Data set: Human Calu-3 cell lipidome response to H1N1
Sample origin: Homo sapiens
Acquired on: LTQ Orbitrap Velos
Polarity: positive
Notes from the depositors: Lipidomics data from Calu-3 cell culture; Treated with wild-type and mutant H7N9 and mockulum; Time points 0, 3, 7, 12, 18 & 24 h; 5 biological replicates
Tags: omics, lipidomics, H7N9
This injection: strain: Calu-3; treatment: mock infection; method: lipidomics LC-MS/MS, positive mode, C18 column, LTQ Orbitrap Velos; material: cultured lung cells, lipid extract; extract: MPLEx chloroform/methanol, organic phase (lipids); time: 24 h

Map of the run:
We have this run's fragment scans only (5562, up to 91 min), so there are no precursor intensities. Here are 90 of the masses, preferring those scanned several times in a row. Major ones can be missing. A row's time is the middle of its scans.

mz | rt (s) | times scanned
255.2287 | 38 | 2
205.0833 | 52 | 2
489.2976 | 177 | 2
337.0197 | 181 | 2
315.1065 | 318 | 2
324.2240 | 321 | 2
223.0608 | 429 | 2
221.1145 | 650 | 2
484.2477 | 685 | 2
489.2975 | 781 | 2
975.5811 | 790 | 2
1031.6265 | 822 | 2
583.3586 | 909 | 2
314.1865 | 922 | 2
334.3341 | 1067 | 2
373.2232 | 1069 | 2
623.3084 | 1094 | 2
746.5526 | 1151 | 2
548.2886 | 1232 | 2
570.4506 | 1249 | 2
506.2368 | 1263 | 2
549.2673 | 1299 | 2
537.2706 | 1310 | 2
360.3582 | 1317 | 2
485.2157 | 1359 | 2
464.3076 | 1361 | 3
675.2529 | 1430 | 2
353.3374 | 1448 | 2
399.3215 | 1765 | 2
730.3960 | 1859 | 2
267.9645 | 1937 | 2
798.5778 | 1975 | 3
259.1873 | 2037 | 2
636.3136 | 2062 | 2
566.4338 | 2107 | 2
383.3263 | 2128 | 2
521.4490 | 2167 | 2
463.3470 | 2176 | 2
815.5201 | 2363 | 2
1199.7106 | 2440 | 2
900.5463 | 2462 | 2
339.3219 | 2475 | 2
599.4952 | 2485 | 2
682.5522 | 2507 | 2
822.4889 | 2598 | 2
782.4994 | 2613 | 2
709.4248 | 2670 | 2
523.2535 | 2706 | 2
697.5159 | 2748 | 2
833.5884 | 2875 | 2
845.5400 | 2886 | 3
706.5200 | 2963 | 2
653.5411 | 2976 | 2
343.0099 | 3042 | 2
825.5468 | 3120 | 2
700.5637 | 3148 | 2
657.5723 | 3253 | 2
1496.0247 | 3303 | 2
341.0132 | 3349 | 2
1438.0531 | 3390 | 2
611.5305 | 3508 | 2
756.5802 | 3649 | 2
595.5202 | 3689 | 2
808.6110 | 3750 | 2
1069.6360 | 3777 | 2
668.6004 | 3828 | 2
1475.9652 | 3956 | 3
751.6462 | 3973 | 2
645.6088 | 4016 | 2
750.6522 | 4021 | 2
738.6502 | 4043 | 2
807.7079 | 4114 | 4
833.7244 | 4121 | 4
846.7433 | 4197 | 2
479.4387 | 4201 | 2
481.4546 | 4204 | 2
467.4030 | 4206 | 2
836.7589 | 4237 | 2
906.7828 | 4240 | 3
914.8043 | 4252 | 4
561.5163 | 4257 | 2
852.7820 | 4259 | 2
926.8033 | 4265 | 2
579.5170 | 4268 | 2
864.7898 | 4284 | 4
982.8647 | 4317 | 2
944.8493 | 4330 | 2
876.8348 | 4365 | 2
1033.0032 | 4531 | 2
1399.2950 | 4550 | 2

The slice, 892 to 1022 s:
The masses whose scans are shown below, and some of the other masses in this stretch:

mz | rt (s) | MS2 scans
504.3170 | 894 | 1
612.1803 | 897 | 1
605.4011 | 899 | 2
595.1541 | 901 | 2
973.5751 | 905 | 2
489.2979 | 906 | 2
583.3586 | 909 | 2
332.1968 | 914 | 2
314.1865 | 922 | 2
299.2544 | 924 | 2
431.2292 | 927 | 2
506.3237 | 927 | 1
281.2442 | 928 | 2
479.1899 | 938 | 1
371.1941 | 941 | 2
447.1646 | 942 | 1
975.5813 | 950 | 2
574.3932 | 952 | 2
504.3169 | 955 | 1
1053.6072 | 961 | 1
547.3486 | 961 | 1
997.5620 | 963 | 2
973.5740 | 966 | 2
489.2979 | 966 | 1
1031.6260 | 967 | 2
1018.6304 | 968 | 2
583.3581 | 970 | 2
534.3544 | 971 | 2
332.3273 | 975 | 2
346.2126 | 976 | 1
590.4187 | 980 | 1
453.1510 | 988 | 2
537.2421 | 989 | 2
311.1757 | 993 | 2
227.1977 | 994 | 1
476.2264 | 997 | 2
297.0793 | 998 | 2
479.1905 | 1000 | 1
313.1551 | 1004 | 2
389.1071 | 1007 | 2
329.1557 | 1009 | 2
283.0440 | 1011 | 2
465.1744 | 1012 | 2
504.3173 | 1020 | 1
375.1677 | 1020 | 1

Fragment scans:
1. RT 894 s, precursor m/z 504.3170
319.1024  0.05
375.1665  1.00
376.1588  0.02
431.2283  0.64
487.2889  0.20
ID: Formula C25H42O9 ([M+NH4]+), rings plus double bonds: 5. No structure assigned.
Peaks:
  487.2889: C25H43O9+ (loss of NH3)
  431.2283: C21H35O9+ (loss of C4H11N)
  375.1665: C17H27O9+
  319.1024: C13H19O9+

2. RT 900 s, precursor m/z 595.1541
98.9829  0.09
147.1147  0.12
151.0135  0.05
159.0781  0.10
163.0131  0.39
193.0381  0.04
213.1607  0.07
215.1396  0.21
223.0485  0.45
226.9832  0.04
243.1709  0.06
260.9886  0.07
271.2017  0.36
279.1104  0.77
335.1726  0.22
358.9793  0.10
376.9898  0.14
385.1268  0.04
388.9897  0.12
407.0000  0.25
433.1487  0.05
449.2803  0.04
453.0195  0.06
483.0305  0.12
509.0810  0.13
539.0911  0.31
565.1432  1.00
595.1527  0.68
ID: Mass differences fit CH2O to 565.1432, C4H8 to 539.0911. No confident formula. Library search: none.

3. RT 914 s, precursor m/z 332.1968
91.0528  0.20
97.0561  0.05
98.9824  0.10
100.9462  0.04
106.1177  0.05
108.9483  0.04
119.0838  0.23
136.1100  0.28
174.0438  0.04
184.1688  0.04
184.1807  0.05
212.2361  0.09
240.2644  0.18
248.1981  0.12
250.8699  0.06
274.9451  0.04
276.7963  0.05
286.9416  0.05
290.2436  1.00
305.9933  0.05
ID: Tentative composition C18H26N3O3+. The call may need more than this one scan.

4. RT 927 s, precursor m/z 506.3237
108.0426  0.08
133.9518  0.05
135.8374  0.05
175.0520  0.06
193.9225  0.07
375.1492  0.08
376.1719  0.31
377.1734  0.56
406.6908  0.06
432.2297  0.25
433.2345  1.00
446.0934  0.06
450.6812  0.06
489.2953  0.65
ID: Mass differences fit NH3 to 489.2953. Formula candidates: C25H49NO7P+, score 0.65. Under C25H49NO7P+: assigned product ions: 489.2953 C25H46O7P+, 433.2345 C21H38O7P+, 377.1734 C17H30O7P+, 175.0520 C7H12O3P+. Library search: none.

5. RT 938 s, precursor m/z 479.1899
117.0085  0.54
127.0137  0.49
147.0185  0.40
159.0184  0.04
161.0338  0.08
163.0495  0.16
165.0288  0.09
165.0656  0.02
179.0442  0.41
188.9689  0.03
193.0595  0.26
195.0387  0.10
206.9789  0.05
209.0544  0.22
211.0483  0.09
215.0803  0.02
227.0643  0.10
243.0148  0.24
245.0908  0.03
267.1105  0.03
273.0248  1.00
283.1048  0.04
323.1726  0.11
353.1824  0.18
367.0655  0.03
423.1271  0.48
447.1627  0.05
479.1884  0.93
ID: Likely calcium adduct ion: CaC18H35N2O10+. Estimated probability 0.51.

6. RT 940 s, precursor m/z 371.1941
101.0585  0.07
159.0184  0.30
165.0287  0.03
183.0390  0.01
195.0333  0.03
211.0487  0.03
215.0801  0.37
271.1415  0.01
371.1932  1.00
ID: Likely metal adduct ion. Estimated probability 0.51.

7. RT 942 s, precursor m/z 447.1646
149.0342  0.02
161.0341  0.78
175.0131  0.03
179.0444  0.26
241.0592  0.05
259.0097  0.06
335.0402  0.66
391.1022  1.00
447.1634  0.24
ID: Mass differences fit C4H8 to 391.1022. Formula candidates: C22H24N4NaO5+, score 0.11. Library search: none.

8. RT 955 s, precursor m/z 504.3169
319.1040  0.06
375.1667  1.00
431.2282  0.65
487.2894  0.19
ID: Best formula C25H42O9 as [M+NH4]+; not identified further.
Peaks:
  487.2894: C25H43O9+ (loss of NH3)
  431.2282: C21H35O9+ (loss of C4H11N)
  375.1667: C17H27O9+
  319.1040: C13H19O9+

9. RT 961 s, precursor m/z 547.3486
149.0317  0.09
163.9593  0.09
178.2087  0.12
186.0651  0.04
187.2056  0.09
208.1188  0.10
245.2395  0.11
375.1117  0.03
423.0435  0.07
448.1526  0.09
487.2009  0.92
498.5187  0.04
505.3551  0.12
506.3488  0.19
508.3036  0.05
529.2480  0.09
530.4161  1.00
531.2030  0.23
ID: Tentative composition C25H53N2NaO7P+. This ion alone may not settle the call.

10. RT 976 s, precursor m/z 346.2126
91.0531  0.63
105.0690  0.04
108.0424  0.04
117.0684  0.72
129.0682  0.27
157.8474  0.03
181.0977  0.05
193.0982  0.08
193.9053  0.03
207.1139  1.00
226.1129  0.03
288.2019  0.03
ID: Tentative composition C19H28N3O3+.

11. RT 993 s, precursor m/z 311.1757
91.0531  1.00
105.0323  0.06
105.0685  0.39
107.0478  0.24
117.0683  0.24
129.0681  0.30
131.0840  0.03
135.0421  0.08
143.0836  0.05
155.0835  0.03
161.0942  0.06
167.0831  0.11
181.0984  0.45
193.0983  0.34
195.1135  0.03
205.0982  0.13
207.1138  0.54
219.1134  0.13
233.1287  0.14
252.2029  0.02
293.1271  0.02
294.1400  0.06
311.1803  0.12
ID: Tentative composition C19H23N2O2+. A better scan would help confirm this.

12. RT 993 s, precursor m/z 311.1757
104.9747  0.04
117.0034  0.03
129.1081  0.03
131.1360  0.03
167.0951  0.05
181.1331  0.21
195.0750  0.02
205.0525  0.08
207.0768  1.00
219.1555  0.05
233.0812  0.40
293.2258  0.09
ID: Tentative composition C19H23N2O2+. A better scan would help confirm this. Much of the strong signal is not assigned to this ion.

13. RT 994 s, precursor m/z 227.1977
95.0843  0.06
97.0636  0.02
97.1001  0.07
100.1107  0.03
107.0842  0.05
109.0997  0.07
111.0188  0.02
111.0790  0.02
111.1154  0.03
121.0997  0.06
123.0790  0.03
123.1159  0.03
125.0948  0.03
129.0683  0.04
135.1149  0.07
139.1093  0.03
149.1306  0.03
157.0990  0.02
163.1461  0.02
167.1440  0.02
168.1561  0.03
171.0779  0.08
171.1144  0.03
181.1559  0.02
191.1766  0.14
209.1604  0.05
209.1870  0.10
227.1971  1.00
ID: Mass differences fit H2O to 209.1870, 2 H2O to 191.1766, C2H6O to 181.1559. No confident formula. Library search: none.

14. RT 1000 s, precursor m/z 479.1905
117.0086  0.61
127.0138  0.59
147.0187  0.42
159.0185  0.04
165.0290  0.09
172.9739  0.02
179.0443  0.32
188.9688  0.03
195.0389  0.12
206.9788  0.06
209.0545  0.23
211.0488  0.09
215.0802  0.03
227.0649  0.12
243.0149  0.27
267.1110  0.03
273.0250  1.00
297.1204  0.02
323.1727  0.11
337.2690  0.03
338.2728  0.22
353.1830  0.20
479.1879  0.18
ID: Likely calcium adduct ion: CaC18H35N2O10+. Estimated probability 0.51.

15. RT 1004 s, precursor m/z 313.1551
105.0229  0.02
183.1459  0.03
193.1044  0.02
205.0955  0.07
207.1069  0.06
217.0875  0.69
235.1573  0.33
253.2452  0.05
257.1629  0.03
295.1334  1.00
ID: Tentative composition C18H21N2O3+.

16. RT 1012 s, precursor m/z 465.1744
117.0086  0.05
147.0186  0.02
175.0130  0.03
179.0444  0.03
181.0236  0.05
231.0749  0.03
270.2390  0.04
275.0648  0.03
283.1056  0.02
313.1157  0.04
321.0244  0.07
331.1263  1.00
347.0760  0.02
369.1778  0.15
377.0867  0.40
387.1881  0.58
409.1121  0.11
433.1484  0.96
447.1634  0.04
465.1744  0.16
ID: Mass differences fit CH4O to 433.1484, C4H8 to 409.1121. Formula candidates: C17H30N4O9P+, score 0.12. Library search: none.

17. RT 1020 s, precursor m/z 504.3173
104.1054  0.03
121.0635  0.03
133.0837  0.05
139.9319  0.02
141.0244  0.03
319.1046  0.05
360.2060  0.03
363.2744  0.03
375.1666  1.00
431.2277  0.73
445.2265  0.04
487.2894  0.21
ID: Mass differences fit NH3 to 487.2894. No confident formula. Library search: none.

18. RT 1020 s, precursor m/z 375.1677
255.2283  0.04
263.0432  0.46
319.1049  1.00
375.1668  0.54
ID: Mass differences fit C4H8 to 319.1049. Formula candidates: C16H28N2O6P+, score 0.32. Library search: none.

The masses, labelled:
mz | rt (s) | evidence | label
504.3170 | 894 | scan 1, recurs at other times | probably C25H42O9 [M+NH4]+ (perhaps background, or a peak's tail)
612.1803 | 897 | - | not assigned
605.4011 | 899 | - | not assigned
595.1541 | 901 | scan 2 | not assigned
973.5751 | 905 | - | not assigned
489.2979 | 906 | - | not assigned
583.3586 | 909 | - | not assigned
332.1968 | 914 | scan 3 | tentatively C18H26N3O3+
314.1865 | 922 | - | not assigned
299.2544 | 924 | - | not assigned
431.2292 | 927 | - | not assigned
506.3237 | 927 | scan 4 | not assigned
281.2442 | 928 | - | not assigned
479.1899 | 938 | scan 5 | probably a calcium adduct ion
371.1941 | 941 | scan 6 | probably a metal adduct ion
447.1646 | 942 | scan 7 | not assigned
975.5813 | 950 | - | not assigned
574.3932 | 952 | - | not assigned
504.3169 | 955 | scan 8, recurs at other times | probably C25H42O9 [M+NH4]+ (perhaps background, or a peak's tail)
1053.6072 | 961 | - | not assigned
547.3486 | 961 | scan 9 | tentatively C25H53N2NaO7P+
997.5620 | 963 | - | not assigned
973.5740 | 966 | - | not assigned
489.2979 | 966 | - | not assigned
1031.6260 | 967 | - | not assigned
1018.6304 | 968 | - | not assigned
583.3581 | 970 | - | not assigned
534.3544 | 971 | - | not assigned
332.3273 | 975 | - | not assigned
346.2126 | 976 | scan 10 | tentatively C19H28N3O3+
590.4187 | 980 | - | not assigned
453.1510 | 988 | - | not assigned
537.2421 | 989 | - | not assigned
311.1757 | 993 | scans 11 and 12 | tentatively C19H23N2O2+
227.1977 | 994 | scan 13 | not assigned
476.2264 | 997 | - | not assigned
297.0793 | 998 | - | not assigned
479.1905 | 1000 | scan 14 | probably a calcium adduct ion
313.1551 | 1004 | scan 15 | tentatively C18H21N2O3+
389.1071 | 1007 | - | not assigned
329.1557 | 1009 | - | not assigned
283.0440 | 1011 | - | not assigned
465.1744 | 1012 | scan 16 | not assigned
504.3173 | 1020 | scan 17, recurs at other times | not assigned (perhaps background, or a peak's tail)
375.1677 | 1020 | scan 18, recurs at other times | not assigned (perhaps background, or a peak's tail)